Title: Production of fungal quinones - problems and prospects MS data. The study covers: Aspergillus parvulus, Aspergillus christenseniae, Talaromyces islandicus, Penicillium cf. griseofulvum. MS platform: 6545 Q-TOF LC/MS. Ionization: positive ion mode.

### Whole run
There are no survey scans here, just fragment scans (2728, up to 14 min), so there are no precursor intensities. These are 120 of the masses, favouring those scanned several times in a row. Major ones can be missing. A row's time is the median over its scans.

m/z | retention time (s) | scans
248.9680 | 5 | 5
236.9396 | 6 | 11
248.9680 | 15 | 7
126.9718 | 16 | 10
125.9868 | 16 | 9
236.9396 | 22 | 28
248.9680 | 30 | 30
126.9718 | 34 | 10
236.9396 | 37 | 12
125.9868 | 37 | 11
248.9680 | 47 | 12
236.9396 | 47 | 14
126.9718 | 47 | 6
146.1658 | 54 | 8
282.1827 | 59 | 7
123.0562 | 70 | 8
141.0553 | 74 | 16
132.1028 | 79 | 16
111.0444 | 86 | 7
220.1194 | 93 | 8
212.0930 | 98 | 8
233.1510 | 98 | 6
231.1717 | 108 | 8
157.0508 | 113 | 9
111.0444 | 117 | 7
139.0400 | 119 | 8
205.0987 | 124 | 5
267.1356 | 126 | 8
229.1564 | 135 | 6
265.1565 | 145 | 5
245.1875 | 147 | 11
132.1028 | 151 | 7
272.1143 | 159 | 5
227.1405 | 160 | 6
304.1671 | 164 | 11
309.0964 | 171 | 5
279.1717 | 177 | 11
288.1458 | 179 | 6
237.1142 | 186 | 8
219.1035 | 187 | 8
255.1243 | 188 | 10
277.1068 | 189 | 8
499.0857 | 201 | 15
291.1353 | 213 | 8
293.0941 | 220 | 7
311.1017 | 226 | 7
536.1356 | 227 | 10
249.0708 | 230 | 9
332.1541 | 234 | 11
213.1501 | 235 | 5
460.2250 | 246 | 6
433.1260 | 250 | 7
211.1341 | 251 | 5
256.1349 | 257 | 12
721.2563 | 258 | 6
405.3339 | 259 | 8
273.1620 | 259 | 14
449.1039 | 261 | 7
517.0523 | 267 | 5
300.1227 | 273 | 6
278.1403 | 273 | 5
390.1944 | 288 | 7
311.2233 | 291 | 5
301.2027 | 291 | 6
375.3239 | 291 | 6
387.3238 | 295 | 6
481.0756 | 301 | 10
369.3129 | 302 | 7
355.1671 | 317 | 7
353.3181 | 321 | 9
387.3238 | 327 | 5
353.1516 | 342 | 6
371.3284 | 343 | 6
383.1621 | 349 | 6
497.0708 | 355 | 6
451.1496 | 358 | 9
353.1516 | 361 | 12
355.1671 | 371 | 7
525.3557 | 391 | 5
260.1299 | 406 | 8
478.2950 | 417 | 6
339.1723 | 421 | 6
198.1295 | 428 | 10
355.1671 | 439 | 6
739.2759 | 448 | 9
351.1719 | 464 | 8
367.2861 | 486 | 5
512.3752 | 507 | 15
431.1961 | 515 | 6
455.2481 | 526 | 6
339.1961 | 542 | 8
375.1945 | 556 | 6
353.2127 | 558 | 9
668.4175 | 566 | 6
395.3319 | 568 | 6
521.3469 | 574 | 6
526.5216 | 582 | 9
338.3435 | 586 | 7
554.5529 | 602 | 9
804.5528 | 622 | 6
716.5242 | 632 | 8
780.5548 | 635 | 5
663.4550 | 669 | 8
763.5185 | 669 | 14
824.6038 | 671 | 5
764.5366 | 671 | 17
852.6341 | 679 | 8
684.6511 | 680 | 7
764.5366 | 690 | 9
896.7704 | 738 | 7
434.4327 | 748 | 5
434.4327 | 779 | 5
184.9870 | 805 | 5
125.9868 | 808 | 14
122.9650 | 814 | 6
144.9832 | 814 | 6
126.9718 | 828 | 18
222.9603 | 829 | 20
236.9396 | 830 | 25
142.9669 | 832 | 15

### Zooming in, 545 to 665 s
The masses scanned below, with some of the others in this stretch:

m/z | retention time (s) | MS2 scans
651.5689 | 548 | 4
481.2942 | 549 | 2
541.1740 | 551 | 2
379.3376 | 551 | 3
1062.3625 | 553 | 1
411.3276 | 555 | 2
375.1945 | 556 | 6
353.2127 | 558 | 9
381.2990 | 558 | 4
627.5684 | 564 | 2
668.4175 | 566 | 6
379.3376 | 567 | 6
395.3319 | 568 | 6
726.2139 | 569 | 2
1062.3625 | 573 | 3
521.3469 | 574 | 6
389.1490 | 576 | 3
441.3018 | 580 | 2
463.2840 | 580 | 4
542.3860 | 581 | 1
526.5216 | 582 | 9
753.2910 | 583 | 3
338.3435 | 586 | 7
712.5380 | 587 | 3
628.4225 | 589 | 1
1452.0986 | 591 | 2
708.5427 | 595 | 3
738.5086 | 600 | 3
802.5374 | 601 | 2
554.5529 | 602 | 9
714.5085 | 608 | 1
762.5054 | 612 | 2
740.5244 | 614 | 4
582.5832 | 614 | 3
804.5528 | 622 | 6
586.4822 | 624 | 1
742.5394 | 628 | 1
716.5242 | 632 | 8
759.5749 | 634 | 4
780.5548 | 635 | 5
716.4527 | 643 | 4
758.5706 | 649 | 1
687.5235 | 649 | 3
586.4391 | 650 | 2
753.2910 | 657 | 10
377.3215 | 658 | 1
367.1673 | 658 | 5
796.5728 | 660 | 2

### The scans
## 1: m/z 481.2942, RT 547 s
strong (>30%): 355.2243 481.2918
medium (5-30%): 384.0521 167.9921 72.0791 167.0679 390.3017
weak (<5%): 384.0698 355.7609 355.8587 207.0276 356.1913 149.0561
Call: Likely formula C28H42O5 ([M+Na]+, ion C28H42NaO5+). This scan alone may not settle the call.
Structure candidates for C28H42O5 [M+Na]+, most likely first: 26% Chaxine B, CC(C)C(C)C=CC(C)C1CCC2C(=CC(=O)OC3(C)CCC(O)CC3=O)C(=O)CCC21C; 74% none of these

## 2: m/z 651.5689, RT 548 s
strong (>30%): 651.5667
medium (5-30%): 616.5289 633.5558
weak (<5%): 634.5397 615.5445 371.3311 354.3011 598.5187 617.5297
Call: Formula only (level 4): C39H74N2O5, [M+H]+.

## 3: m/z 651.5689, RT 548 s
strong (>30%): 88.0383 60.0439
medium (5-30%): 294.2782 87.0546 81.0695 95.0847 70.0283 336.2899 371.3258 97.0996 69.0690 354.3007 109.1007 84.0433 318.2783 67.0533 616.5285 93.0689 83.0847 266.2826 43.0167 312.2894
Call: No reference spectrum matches. Candidate ion formulas, none certain: C39H75N2O5+, score 0.20. Small ions: 95.0847 C7H11+, 88.0383 C3H6NO2+, 87.0546 C3H7N2O+, 81.0695 C6H9+, 60.0439 C2H6NO+.

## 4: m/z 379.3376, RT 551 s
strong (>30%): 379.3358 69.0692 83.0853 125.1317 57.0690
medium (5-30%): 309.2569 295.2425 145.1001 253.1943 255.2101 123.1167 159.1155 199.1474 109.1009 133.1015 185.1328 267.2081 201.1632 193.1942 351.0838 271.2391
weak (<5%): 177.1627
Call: Ion formula C28H43+; adduct and structure open. Class: Steroids and steroid derivatives.
Structure candidates, most likely first: 26% Ergosterol, CC(C)C(C)C=CC(C)C1CCC2C3=CC=C4CC(O)CCC4(C)C3CCC21C as [M+H-H2O]+; 8% CC(C)C(C)C=CC(C)C1CCC2C3C(O)C=C4CC(O)CCC4(C)C3CCC12C as [M+H-2H2O]+; 4% CC1=C(C=CC2=CCCC3(C)C2CCC3C(C)C=CC(C)C(C)C)CC(O)CC1 as [M+H-H2O]+; 3% ergosta-7,22-diene-3beta,6beta-diol, CC(C)C(C)C=CC(C)C1CCC2C3=CC(O)C4CC(O)CCC4(C)C3CCC21C as [M+H-2H2O]+; 59% none of these

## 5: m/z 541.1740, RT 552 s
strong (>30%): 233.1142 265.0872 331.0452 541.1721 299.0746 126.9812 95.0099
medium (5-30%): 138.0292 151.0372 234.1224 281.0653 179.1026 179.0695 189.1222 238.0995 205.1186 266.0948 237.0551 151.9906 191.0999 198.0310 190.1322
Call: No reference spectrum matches. No formula scored well. Small ions: 138.0292 C5H4N3O2+.

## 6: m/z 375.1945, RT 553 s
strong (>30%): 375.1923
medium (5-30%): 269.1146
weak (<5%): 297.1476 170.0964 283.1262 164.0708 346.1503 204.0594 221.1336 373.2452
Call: Likely formula C23H28O3 ([M+Na]+, ion C23H28NaO3+). Another ion of the same compound would help confirm this.

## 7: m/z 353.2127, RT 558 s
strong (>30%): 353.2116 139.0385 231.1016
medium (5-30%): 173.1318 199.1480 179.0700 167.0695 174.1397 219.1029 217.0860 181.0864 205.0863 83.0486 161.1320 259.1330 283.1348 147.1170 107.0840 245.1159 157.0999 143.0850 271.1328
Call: Appears at about the same time as scan 6, and together they fit one molecule, C23H28O3, as [M+Na]+ there and [M+H]+ here. So this ion is probably C23H29O3+.
Structure candidates for C23H28O3 [M+H]+, most likely first: 26% Citreomontanin, CC=C(C)C=C(C)C=C(C)C=CC=CC=Cc1oc(=O)cc(OC)c1C; 19% Citreoviripyrone A, COc1cc(=O)oc(C=CC=CC2C(C)C3(C)C=C(C)C=C(C)C23)c1C; 4% CCC=C(C)C=C(C)C=CC=CC=CC=Cc1oc(=O)cc(OC)c1C; 51% none of these

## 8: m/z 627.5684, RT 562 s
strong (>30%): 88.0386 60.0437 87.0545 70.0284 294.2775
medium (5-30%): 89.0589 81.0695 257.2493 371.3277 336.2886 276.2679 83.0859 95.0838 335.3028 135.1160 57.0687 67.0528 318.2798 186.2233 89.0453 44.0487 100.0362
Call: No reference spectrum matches. Candidate ion formulas, none certain: C37H75N2O5+, score 0.13. Small ions: 89.0589 C4H9O2+, 88.0386 C3H6NO2+, 87.0545 C3H7N2O+, 70.0284 C3H4NO+, 60.0437 C2H6NO+. Possible markers: 89.0589 (polyethylene glycol unit).

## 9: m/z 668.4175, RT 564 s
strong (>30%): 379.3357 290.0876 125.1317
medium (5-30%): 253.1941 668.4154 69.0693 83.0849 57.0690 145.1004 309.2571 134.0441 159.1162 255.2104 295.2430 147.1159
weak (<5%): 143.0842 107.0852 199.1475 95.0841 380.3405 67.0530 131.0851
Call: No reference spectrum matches. Candidate ion formulas, none certain: C32H63NO11P+, score 0.49; C39H58NO8+, score 0.10. Small ions: 145.1004 C11H13+, 125.1317 C9H17+, 83.0849 C6H11+, 69.0693 C5H9+, 57.0690 C4H9+.

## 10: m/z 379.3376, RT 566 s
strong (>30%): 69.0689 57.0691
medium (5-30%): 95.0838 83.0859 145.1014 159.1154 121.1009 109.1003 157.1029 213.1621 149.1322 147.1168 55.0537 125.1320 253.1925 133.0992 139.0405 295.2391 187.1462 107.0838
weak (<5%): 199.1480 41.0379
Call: Ion formula C28H43+; adduct and structure open. Class: Steroids and steroid derivatives.
Structure candidates, most likely first: 26% Ergosterol, CC(C)C(C)C=CC(C)C1CCC2C3=CC=C4CC(O)CCC4(C)C3CCC21C as [M+H-H2O]+; 8% CC(C)C(C)C=CC(C)C1CCC2C3C(O)C=C4CC(O)CCC4(C)C3CCC12C as [M+H-2H2O]+; 4% CC1=C(C=CC2=CCCC3(C)C2CCC3C(C)C=CC(C)C(C)C)CC(O)CC1 as [M+H-H2O]+; 3% ergosta-7,22-diene-3beta,6beta-diol, CC(C)C(C)C=CC(C)C1CCC2C3=CC(O)C4CC(O)CCC4(C)C3CCC21C as [M+H-2H2O]+; 59% none of these

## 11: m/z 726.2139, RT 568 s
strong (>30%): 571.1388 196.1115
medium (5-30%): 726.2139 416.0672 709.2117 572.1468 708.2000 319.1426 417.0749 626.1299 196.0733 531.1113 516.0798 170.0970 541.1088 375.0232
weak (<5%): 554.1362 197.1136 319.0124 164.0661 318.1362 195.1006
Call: Formula C33H30F3N7O9 ([M+H]+), rings plus double bonds: 21. No structure assigned.

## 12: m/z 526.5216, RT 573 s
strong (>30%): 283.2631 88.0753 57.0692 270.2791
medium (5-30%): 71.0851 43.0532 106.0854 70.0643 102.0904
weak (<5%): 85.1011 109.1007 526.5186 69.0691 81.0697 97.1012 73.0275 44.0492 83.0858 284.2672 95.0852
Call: Ion formula C33H68NO3+; adduct and structure open.

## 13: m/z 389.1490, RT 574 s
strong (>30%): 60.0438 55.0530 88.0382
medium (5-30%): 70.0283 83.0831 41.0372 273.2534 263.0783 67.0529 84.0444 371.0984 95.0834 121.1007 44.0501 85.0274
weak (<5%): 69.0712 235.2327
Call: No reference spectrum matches. No formula scored well. Small ions: 121.1007 C9H13+, 88.0382 C3H6NO2+, 84.0444 C4H6NO+, 70.0283 C3H4NO+, 60.0438 C2H6NO+. Possible markers: 84.0444 (glutamate or glutamine fragment).

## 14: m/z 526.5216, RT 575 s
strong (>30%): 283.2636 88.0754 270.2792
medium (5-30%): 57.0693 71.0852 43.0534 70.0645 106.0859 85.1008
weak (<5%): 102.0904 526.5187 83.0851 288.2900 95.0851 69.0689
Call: Ion formula C33H68NO3+; adduct and structure open.

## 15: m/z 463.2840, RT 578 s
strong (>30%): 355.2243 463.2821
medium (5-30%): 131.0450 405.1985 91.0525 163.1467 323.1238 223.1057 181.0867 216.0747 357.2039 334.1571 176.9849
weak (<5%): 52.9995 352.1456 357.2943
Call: Tentatively Jiangxienone, CC(C)C(C)C=CC(C)C1CCC2C(=CC(=O)OC3(C)CCC=CC3=O)C(=O)CCC21C (C28H40O4, [M+Na]+).
Structure candidates for C28H40O4 [M+Na]+, most likely first: 59% Jiangxienone, CC(C)C(C)C=CC(C)C1CCC2C(=CC(=O)OC3(C)CCC=CC3=O)C(=O)CCC21C; 41% none of these

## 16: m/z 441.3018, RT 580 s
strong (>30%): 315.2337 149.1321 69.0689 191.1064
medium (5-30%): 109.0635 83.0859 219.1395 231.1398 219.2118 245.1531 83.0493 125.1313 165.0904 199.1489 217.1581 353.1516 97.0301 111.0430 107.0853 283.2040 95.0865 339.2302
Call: Appears at about the same time as scan 15, and the two masses fit one molecule, C28H40O4, as [M+Na]+ there and [M+H]+ here. The ion is then C28H41O4+.
Structure candidates for C28H40O4 [M+H]+, most likely first: 12% Jiangxienone, CC(C)C(C)C=CC(C)C1CCC2C(=CC(=O)OC3(C)CCC=CC3=O)C(=O)CCC21C; 88% none of these

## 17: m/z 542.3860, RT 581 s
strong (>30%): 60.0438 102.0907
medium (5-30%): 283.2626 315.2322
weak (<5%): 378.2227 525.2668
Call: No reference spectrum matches. Candidate ion formulas, none certain: C33H52NO5+, score 0.55. Small ions: 60.0438 C2H6NO+.

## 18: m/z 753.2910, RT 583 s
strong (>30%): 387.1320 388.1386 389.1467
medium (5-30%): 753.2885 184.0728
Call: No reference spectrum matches. Candidate ion formulas, none certain: C38H45N2O14+, score 0.08.

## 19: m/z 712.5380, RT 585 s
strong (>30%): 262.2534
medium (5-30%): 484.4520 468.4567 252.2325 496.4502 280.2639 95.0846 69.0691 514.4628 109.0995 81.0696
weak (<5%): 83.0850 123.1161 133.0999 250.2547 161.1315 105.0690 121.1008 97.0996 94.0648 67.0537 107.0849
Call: Probably HexCer 34:3;O3, C40H73NO9, as [M+H]+.

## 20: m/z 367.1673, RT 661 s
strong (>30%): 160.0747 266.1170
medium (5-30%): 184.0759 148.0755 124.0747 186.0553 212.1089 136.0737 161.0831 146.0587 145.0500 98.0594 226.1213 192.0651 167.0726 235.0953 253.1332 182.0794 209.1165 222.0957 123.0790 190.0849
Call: Likely formula C21H22N2O4 ([M+H]+, ion C21H23N2O4+).
Structure candidates for C21H22N2O4 [M+H]+, most likely first: 6% CC(=O)C1=COCC2C1CC1N(C=O)C2CC12C(=O)N(C)c1ccccc12; 5% COc1ccc2c3c(n(C)c2c1)C1CC2C(C=O)=COCC2C(C3=O)N1C; 89% none of these

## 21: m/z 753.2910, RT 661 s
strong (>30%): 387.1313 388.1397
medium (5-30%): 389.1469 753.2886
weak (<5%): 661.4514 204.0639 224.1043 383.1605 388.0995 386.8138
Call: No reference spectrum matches. Candidate ion formulas, none certain: C38H45N2O14+, score 0.10.

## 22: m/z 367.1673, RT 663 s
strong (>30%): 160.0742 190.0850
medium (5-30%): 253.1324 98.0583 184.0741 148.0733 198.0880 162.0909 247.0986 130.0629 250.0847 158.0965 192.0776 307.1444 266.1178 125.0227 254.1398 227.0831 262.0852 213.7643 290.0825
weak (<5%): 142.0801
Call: Best ion formula, uncertain: C21H23N2O4+.

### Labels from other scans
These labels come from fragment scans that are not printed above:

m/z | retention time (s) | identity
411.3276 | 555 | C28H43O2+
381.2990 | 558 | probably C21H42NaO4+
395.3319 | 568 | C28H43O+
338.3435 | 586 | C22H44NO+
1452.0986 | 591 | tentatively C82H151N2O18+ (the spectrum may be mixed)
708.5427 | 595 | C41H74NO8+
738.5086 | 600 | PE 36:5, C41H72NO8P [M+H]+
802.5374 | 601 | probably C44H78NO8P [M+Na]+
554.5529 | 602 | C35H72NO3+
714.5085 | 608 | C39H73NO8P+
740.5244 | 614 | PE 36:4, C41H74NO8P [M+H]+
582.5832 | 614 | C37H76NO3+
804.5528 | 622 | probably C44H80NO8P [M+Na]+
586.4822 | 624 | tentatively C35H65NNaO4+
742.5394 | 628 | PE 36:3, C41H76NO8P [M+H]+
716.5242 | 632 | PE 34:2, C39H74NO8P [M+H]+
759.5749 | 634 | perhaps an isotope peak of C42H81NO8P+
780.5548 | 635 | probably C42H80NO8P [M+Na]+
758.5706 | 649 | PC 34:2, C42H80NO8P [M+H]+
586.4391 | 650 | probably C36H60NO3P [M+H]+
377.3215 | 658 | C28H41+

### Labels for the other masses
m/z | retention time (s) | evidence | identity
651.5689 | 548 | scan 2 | probably C39H74N2O5 [M+H]+
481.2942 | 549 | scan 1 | probably C28H42O5 [M+Na]+
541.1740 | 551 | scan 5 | no label
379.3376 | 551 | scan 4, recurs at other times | C28H43+ (perhaps background, or a peak's tail)
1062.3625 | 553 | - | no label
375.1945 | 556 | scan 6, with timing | probably [M+Na]+ of the molecule that gives 353.2127 (C23H28O3)
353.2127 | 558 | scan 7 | probably C23H28O3 [M+H]+
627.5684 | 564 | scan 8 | no label
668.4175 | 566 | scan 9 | no label
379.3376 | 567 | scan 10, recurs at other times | C28H43+ (perhaps background, or a peak's tail)
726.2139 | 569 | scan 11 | probably C33H30F3N7O9 [M+H]+
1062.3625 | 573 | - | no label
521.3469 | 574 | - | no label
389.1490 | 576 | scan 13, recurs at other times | no label (perhaps background, or a peak's tail)
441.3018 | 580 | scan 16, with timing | probably [M+H]+ of the molecule that gives 463.2840 (tentatively Jiangxienone)
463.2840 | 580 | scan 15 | tentatively Jiangxienone, C28H40O4 [M+Na]+
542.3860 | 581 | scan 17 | no label
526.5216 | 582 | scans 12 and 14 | C33H68NO3+
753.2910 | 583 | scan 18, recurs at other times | no label (perhaps background, or a peak's tail)
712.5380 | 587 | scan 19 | likely HexCer 34:3;O3, C40H73NO9 [M+H]+
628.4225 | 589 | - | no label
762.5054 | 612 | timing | probably [M+Na]+ of the molecule that gives 740.5244 (PE 36:4)
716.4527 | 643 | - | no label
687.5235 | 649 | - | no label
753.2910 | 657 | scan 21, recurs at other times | no label (perhaps background, or a peak's tail)
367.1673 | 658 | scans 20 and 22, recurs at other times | probably C21H22N2O4 [M+H]+ (perhaps background, or a peak's tail)
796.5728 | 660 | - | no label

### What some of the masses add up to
- At 558 s, 2 masses probably come from one molecule, C23H28O3: 353.2127 [M+H]+ and 375.1945 [M+Na]+.
- At 580 s, 2 masses probably come from one molecule, tentatively Jiangxienone (C28H40O4): 463.2840 [M+Na]+ and 441.3018 [M+H]+.
- At 614 s, 2 masses probably come from one molecule, PE 36:4 (C41H74NO8P): 740.5244 [M+H]+ and 762.5054 [M+Na]+.